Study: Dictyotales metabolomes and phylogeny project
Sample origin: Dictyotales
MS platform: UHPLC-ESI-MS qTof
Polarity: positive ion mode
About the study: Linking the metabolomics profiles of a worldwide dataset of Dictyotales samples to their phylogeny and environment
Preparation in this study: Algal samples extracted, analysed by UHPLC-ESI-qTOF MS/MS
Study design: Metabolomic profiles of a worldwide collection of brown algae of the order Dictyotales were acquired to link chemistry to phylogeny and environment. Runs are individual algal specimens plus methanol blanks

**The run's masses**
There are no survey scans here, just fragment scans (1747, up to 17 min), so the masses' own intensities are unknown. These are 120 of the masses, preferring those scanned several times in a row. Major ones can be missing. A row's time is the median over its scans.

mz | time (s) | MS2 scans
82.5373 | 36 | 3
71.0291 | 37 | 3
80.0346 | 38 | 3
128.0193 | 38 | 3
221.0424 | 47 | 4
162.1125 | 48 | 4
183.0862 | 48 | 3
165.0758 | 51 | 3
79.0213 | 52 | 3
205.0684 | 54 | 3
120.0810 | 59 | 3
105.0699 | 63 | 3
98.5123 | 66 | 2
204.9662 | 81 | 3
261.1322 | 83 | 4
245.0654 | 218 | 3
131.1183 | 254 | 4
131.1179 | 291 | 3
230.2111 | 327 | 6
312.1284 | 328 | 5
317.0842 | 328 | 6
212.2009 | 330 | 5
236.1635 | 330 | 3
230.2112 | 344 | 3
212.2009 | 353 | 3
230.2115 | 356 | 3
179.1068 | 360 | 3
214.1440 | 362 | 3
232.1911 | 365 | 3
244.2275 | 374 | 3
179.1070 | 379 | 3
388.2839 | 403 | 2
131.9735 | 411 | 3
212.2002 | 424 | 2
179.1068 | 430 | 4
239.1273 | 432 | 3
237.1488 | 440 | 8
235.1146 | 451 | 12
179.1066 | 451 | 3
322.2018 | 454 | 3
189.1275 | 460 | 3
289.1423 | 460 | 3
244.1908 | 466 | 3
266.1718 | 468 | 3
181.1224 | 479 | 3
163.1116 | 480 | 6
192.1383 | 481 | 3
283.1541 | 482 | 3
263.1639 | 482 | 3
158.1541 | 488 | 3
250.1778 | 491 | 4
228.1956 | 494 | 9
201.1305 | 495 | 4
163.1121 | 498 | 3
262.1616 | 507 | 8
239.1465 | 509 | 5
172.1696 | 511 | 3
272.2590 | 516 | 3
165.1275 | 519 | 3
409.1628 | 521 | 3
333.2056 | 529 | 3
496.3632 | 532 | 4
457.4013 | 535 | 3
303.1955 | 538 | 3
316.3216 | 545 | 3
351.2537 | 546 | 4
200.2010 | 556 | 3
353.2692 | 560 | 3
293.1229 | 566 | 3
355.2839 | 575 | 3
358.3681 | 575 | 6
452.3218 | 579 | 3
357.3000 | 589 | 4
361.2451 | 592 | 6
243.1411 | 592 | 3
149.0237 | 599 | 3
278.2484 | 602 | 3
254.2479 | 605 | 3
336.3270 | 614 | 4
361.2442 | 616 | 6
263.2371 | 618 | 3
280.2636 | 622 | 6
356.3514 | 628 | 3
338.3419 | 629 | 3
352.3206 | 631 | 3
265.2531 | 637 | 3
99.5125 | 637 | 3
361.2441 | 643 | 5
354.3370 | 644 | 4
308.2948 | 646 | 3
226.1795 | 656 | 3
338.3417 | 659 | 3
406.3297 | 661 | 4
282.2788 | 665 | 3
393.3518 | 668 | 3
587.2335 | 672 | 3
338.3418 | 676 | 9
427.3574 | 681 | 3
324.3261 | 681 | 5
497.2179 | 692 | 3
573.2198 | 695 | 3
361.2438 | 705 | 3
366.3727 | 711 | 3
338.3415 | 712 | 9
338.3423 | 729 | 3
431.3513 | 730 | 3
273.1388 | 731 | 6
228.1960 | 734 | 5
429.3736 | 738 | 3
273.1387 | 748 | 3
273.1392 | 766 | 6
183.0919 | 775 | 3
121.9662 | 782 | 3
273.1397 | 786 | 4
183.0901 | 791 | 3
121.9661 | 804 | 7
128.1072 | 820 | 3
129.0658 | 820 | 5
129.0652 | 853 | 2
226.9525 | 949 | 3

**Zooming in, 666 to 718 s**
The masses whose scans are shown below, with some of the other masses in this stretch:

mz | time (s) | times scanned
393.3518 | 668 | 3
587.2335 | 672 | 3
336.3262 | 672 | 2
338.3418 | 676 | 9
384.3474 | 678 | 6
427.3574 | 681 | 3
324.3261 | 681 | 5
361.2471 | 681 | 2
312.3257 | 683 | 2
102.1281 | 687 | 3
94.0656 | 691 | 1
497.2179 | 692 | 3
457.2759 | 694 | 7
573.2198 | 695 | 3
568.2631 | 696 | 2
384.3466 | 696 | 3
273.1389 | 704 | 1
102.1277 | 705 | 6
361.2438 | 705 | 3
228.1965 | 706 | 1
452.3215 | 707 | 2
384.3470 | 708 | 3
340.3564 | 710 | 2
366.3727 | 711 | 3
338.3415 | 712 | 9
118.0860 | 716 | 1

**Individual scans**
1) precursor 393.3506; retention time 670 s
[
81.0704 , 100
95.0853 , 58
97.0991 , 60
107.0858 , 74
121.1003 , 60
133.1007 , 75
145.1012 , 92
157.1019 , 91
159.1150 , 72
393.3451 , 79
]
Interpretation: Ion formula probably C29H45+.

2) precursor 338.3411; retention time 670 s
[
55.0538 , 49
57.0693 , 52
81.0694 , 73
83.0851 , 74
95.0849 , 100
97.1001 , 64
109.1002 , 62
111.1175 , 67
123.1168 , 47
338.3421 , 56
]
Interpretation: Ion formula C22H44NO+; adduct and structure open. (p = 1.00).
Peaks:
338.3421 C22H44NO+ precursor
123.1168 C9H15+
111.1175 C8H15+
95.0849 C7H11+
83.0851 C6H11+
81.0694 C6H9+
57.0693 C4H9+
55.0538 C4H7+

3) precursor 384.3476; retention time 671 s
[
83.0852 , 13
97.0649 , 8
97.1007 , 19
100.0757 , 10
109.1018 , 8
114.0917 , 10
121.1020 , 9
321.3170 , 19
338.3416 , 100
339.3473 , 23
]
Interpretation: Likely formula C23H45NO3 ([M+H]+, ion C23H46NO3+). (p = 0.98).
Peaks:
338.3416 C22H44NO+ loss of CH2O2
321.3170 C22H41O+ loss of CH5NO2
121.1020 C9H13+
114.0917 C6H12NO+
109.1018 C8H13+
100.0757 C5H10NO+
97.1007 C7H13+
97.0649 C6H9O+
83.0852 C6H11+

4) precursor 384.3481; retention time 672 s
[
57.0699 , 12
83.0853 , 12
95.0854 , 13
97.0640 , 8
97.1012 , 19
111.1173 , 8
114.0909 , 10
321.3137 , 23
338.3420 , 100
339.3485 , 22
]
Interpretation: Likely formula C23H45NO3 ([M+H]+, ion C23H46NO3+). (p = 0.98).
Peaks:
338.3420 C22H44NO+ loss of CH2O2
321.3137 C22H41O+ loss of CH5NO2
114.0909 C6H12NO+
111.1173 C8H15+
97.1012 C7H13+
97.0640 C6H9O+
95.0854 C7H11+
83.0853 C6H11+
57.0699 C4H9+

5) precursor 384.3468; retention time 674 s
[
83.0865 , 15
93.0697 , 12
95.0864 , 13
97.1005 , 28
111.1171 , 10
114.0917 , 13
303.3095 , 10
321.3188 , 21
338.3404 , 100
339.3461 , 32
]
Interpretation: Likely formula C23H45NO3 ([M+H]+, ion C23H46NO3+). (p = 0.93).
Peaks:
338.3404 C22H44NO+ loss of CH2O2
114.0917 C6H12NO+
111.1171 C8H15+
97.1005 C7H13+
95.0864 C7H11+
93.0697 C7H9+
83.0865 C6H11+
Ranked candidates for C23H45NO3 [M+H]+:
0.09 23-amino-23-oxotricosanoic acid, NC(=O)CCCCCCCCCCCCCCCCCCCCCC(=O)O
0.05 2-amino-8-oxotricosanoic acid, CCCCCCCCCCCCCCCC(=O)CCCCCC(N)C(=O)O
0.86 other

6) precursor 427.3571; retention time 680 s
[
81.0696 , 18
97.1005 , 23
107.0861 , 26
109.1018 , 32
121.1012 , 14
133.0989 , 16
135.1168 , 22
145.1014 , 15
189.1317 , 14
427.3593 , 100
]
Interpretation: Ion formula C29H47O2+; adduct and structure open.

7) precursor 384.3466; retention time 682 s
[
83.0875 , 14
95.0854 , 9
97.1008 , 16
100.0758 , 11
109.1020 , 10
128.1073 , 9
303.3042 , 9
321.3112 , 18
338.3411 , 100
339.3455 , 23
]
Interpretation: Likely formula C23H45NO3 ([M+H]+, ion C23H46NO3+). (p = 0.97).
Peaks:
338.3411 C22H44NO+ loss of CH2O2
303.3042 C22H39+
128.1073 C7H14NO+
109.1020 C8H13+
100.0758 C5H10NO+
97.1008 C7H13+
95.0854 C7H11+

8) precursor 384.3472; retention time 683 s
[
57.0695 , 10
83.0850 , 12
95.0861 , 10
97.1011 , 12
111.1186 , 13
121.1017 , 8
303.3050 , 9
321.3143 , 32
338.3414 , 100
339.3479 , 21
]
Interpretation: Likely formula C23H45NO3 ([M+H]+, ion C23H46NO3+). (p = 0.97).
Peaks:
338.3414 C22H44NO+ loss of CH2O2
321.3143 C22H41O+ loss of CH5NO2
303.3050 C22H39+
121.1017 C9H13+
97.1011 C7H13+
95.0861 C7H11+
83.0850 C6H11+
57.0695 C4H9+

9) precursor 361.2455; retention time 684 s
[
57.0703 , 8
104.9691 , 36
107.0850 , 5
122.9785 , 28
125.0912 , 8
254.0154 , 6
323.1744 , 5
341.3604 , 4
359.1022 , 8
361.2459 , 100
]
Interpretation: Low-mass fragments fit 107.0850 C8H11+, 57.0703 C4H9+.

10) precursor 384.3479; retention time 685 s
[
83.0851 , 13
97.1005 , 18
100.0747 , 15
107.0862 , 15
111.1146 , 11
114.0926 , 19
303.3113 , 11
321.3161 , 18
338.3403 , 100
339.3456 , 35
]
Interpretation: Ion formula C23H46NO3+; adduct and structure open. (p = 0.93).
Peaks:
338.3403 C22H44NO+ loss of CH2O2
321.3161 C22H41O+ loss of CH5NO2
107.0862 C8H11+
97.1005 C7H13+
83.0851 C6H11+

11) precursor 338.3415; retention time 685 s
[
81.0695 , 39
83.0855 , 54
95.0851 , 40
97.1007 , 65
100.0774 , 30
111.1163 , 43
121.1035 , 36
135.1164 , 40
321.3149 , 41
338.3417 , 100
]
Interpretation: Likely formula C22H43NO ([M+H]+, ion C22H44NO+). (p = 0.96). Likely class: Fatty Acyls.
Peaks:
338.3417 C22H44NO+ precursor
321.3149 C22H41O+ loss of NH3
135.1164 C10H15+
111.1163 C8H15+
97.1007 C7H13+
95.0851 C7H11+
83.0855 C6H11+
81.0695 C6H9+

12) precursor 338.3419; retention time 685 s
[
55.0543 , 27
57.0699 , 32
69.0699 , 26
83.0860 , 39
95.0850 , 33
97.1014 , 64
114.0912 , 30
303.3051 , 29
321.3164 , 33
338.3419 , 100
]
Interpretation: Ion formula C22H44NO+; adduct and structure open. (p = 1.00). Likely class: Fatty Acyls.
Peaks:
338.3419 C22H44NO+ precursor
321.3164 C22H41O+ loss of NH3
303.3051 C22H39+ loss of H2O + NH3
114.0912 C6H12NO+
97.1014 C7H13+
95.0850 C7H11+
83.0860 C6H11+
69.0699 C5H9+
57.0699 C4H9+
55.0543 C4H7+

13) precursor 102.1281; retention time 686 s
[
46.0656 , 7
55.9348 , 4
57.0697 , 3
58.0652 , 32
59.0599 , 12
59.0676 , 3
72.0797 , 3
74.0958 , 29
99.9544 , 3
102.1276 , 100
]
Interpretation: Ion formula probably C6H16N+. The call may need more than this one scan. (p = 0.64).
Peaks:
102.1276 C6H16N+ precursor
74.0958 C4H12N+ loss of C2H4
58.0652 C3H8N+ loss of C3H8
57.0697 C4H9+ loss of C2H7N
46.0656 C2H8N+ loss of C4H8
Ranked candidates for C6H15N [M+H]+:
0.21 Triethylamine, CCN(CC)CC
0.15 hexylamine, CCCCCCN
0.64 other

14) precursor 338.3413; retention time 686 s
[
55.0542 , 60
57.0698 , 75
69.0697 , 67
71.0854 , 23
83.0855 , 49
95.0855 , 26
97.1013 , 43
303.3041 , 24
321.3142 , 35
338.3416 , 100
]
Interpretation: C22H43NO, seen as [M+H]+: FA 22:1 amide. The chain is known only by its carbons and double bonds. (fatty acid amide).
Peaks:
338.3416 C22H44NO+ precursor
321.3142 C22H41O+ loss of NH3
303.3041 C22H39+ loss of H2O + NH3
97.1013 C7H13+
95.0855 C7H11+
83.0855 C6H11+
71.0854 C5H11+
69.0697 C5H9+
57.0698 C4H9+
55.0542 C4H7+

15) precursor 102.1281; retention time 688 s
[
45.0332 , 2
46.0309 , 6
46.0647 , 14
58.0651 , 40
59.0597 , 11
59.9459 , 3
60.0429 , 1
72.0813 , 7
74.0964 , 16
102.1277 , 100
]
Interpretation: Precursor loses C2H4 to 74.0964, C4H8 to 46.0647. Low-mass fragments fit 74.0964 C4H12N+, 72.0813 C4H10N+, 58.0651 C3H8N+, 46.0647 C2H8N+. Formula candidates: C6H16N+ 0.34.

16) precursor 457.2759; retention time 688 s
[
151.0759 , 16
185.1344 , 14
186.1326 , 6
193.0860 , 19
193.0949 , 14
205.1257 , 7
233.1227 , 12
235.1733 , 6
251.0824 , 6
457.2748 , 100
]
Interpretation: Unknown.

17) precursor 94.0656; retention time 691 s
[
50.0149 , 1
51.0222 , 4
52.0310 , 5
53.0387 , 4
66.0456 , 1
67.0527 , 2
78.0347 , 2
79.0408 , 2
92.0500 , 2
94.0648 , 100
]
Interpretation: Ion formula C6H8N+; adduct and structure open. (p = 1.00). Likely class: Pyridines and derivatives.
Peaks:
94.0648 C6H8N+ precursor
79.0408 C5H5N+•
78.0347 C5H4N+ loss of CH4
53.0387 C4H5+ loss of C2H3N
51.0222 C4H3+ loss of C2H5N
50.0149 C4H2+•

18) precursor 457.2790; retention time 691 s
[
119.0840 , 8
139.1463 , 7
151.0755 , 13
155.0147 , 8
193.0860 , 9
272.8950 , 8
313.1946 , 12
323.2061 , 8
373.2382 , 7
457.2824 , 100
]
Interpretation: Ion formula probably C24H41O8+. This scan alone may not settle the call.

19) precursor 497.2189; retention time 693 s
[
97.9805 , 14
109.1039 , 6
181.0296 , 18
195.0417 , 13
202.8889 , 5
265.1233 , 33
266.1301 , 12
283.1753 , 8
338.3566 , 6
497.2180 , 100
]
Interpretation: No annotation.

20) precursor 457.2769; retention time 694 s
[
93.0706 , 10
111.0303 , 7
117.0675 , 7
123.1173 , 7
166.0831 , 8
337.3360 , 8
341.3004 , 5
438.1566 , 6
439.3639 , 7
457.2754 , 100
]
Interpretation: Low-mass fragments fit 123.1173 C9H15+, 93.0706 C7H9+.

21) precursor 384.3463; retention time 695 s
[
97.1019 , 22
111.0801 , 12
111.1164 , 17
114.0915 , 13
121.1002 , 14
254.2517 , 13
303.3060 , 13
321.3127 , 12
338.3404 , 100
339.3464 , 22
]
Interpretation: Likely formula C23H45NO3 ([M+H]+, ion C23H46NO3+). (p = 0.95).
Peaks:
338.3404 C22H44NO+ loss of CH2O2
303.3060 C22H39+
114.0915 C6H12NO+
111.1164 C8H15+
111.0801 C7H11O+
97.1019 C7H13+

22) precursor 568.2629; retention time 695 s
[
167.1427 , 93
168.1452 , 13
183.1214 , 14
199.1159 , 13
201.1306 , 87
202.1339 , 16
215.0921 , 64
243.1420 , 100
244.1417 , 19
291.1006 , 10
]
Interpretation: No annotation.

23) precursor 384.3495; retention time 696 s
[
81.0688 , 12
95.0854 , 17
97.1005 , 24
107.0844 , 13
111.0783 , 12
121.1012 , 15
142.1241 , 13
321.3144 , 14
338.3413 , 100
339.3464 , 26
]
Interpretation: Likely formula C23H45NO3 ([M+H]+, ion C23H46NO3+). (p = 0.95).
Peaks:
338.3413 C22H44NO+ loss of CH2O2
321.3144 C22H41O+ loss of CH5NO2
121.1012 C9H13+
97.1005 C7H13+
95.0854 C7H11+

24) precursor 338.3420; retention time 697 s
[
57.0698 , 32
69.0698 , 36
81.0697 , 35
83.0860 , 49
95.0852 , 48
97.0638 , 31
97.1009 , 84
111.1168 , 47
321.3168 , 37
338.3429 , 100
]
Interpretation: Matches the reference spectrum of FA 22:1 amide: C22H43NO, ion [M+H]+. Belongs to fatty acid amide.
Peaks:
338.3429 C22H44NO+ precursor
321.3168 C22H41O+ loss of NH3
111.1168 C8H15+
97.1009 C7H13+
95.0852 C7H11+
83.0860 C6H11+
81.0697 C6H9+
69.0698 C5H9+
57.0698 C4H9+

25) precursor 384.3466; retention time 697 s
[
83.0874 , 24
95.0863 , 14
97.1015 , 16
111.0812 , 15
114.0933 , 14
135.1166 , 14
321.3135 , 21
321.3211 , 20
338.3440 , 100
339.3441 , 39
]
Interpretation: Ion formula C23H46NO3+; adduct and structure open. (p = 0.98).
Peaks:
338.3440 C22H44NO+ loss of CH2O2
135.1166 C10H15+
111.0812 C7H11O+
97.1015 C7H13+
95.0863 C7H11+

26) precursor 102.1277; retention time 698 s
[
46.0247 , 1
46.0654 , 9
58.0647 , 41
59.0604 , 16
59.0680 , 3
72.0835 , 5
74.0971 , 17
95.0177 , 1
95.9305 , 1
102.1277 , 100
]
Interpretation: [M+H]+ of C6H15N, probably Triethylamine, CCN(CC)CC. (p = 0.82). Likely class: Organonitrogen compounds.
Peaks:
102.1277 C6H16N+ precursor
74.0971 C4H12N+ loss of C2H4
58.0647 C3H8N+ loss of C3H8
46.0654 C2H8N+ loss of C4H8
Ranked candidates for C6H15N [M+H]+:
0.82 Triethylamine, CCN(CC)CC
0.18 other

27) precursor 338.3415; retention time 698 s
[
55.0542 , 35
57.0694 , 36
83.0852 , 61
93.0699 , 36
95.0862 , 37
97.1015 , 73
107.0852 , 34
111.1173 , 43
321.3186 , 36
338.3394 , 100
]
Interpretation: Formula candidates: C22H44NO+ 0.88. If right, neutral C22H43NO, [M+H]+. If C22H44NO+: fragments: 111.1173 C8H15+, 107.0852 C8H11+, 97.1015 C7H13+, 95.0862 C7H11+, 93.0699 C7H9+, 83.0852 C6H11+, 57.0694 C4H9+, 55.0542 C4H7+.

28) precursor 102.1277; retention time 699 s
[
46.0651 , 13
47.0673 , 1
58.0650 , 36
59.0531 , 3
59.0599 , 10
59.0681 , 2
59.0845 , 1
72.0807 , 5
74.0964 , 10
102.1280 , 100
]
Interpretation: [M+H]+ of C6H15N, probably Triethylamine, CCN(CC)CC. (p = 0.82). Likely class: Organonitrogen compounds.
Peaks:
102.1280 C6H16N+ precursor
74.0964 C4H12N+ loss of C2H4
72.0807 C4H10N+ loss of C2H6
58.0650 C3H8N+ loss of C3H8
46.0651 C2H8N+ loss of C4H8
Ranked candidates for C6H15N [M+H]+:
0.82 Triethylamine, CCN(CC)CC
0.18 other

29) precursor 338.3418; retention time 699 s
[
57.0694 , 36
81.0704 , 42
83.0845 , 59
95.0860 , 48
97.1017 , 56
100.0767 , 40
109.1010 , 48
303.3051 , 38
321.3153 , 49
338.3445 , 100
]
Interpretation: Precursor loses NH3 to 321.3153, H2O + NH3 to 303.3051. Low-mass fragments fit 109.1010 C8H13+, 97.1017 C7H13+, 95.0860 C7H11+, 81.0704 C6H9+, 57.0694 C4H9+.

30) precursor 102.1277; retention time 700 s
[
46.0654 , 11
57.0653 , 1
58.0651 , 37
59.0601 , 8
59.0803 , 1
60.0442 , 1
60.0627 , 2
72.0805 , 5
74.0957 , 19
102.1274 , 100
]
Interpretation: [M+H]+ of C6H15N, probably Triethylamine, CCN(CC)CC. (p = 0.82). Likely class: Organonitrogen compounds.
Peaks:
102.1274 C6H16N+ precursor
74.0957 C4H12N+ loss of C2H4
72.0805 C4H10N+ loss of C2H6
58.0651 C3H8N+ loss of C3H8
46.0654 C2H8N+ loss of C4H8
Ranked candidates for C6H15N [M+H]+:
0.82 Triethylamine, CCN(CC)CC
0.18 other

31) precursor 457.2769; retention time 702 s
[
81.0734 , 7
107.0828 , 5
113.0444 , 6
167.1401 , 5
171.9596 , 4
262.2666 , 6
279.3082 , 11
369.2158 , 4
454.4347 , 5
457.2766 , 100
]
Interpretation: No annotation.

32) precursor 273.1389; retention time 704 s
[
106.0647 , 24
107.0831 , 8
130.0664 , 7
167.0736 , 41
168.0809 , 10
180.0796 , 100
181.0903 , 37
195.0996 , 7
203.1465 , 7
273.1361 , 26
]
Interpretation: Ion formula probably C19H17N2+. This scan alone may not settle the call.

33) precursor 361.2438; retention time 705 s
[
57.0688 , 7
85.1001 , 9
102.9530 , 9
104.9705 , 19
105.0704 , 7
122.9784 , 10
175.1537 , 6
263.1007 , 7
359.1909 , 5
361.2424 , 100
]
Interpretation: Low-mass fragments fit 105.0704 C8H9+.

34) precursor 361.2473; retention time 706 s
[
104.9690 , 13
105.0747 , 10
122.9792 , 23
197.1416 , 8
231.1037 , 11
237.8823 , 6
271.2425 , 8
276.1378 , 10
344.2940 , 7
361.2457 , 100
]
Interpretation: Unassigned.

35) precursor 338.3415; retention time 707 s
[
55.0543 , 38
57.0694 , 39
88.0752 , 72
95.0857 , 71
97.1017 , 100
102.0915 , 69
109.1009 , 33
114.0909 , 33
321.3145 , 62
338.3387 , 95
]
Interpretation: [M+H]+ of C22H43NO. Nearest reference: FA 22:1 amide; the fit is partial. (fatty acid amide).
Peaks:
338.3387 C22H44NO+ precursor
321.3145 C22H41O+ loss of NH3
114.0909 C6H12NO+
109.1009 C8H13+
97.1017 C7H13+
95.0857 C7H11+
57.0694 C4H9+
55.0543 C4H7+

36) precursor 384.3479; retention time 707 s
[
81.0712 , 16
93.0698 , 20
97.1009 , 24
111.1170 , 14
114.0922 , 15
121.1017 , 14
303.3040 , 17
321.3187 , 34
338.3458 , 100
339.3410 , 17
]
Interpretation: Ion formula probably C23H46NO3+.

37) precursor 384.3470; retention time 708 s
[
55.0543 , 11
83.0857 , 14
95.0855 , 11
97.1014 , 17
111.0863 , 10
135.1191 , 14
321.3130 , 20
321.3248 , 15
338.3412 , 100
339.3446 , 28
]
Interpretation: Likely formula C23H45NO3 ([M+H]+, ion C23H46NO3+). (p = 0.80).
Peaks:
338.3412 C22H44NO+ loss of CH2O2
97.1014 C7H13+
95.0855 C7H11+
83.0857 C6H11+
55.0543 C4H7+

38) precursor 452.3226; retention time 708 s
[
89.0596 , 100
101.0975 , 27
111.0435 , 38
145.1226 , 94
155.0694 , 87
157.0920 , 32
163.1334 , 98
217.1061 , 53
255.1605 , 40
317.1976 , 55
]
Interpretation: Ion formula probably C22H46NO8+. This scan alone may not settle the call.

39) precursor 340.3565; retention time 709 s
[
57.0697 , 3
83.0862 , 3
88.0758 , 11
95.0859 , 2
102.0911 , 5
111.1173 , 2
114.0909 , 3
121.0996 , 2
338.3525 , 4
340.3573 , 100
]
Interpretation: [M+H]+ of C22H45NO; a weak lead is Docosanamide, CCCCCCCCCCCCCCCCCCCCCC(N)=O or something close to it. (p = 0.68).
Peaks:
340.3573 C22H46NO+ precursor
114.0909 C6H12NO+
111.1173 C8H15+
102.0911 C5H12NO+
95.0859 C7H11+
88.0758 C4H10NO+
83.0862 C6H11+
57.0697 C4H9+

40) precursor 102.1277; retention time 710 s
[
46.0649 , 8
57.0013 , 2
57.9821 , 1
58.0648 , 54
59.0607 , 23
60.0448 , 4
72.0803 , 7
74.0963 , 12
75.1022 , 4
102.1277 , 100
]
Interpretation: [M+H]+ of C6H15N; best candidate, uncertain: Triethylamine, CCN(CC)CC. The call may need more than this one scan. (p = 0.55).
Peaks:
102.1277 C6H16N+ precursor
74.0963 C4H12N+ loss of C2H4
72.0803 C4H10N+ loss of C2H6
58.0648 C3H8N+ loss of C3H8
46.0649 C2H8N+ loss of C4H8
Ranked candidates for C6H15N [M+H]+:
0.55 Triethylamine, CCN(CC)CC
0.45 other

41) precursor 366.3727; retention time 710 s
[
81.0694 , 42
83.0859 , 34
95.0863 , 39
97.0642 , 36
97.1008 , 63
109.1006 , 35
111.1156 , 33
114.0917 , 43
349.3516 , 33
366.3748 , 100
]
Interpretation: Likely formula C24H47NO ([M+H]+, ion C24H48NO+). (p = 0.90). Likely class: Fatty Acyls.
Peaks:
366.3748 C24H48NO+ precursor
114.0917 C6H12NO+
109.1006 C8H13+
97.1008 C7H13+
97.0642 C6H9O+
95.0863 C7H11+
83.0859 C6H11+
81.0694 C6H9+

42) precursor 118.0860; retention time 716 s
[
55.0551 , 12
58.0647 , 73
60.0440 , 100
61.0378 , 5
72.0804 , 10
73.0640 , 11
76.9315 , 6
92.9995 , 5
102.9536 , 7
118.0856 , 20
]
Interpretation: Ion formula C5H12NO2+; adduct and structure open. (p = 0.91).
Peaks:
118.0856 C5H12NO2+ precursor
73.0640 C4H9O+ loss of CH3NO
72.0804 C4H10N+ loss of CH2O2
60.0440 C2H6NO+ loss of C3H6O
58.0647 C3H8N+ loss of C2H4O2
55.0551 C4H7+ loss of CH5NO2

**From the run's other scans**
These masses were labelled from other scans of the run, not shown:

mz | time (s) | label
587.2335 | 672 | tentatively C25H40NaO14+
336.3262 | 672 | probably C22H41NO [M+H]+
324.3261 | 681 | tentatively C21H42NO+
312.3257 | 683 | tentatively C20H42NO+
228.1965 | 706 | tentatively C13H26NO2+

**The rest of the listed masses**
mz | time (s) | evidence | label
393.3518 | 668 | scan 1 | tentatively C29H45+
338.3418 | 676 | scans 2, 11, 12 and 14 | putatively FA 22:1 amide, C22H43NO [M+H]+, usually a lab contaminant
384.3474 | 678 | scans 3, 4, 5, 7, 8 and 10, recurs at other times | probably C23H45NO3 [M+H]+ (perhaps background, or a peak's tail)
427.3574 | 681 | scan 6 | probably C29H47O2+
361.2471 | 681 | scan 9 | unassigned
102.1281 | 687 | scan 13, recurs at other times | tentatively C6H16N+ (perhaps background, or a peak's tail)
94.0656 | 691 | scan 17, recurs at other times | C6H8N+ (perhaps background, or a peak's tail)
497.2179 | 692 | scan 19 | unassigned
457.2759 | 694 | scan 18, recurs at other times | tentatively C24H41O8+ (perhaps background, or a peak's tail)
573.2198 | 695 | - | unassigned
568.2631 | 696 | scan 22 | unassigned
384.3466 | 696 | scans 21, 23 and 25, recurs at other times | probably C23H45NO3 [M+H]+ (perhaps background, or a peak's tail)
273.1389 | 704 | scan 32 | tentatively C19H17N2+
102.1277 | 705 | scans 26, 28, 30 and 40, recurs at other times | likely Triethylamine, C6H15N [M+H]+, usually a lab contaminant (perhaps background, or a peak's tail)
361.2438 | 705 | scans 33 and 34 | unassigned
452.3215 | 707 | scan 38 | tentatively C22H46NO8+
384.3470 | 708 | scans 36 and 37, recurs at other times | probably C23H45NO3 [M+H]+ (perhaps background, or a peak's tail)
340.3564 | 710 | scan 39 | tentatively Docosanamide or an isomer, C22H45NO [M+H]+, usually a lab contaminant
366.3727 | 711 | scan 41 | probably C24H47NO [M+H]+
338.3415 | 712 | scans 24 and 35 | putatively FA 22:1 amide, C22H43NO [M+H]+, usually a lab contaminant
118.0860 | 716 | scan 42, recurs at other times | C5H12NO2+ (perhaps background, or a peak's tail)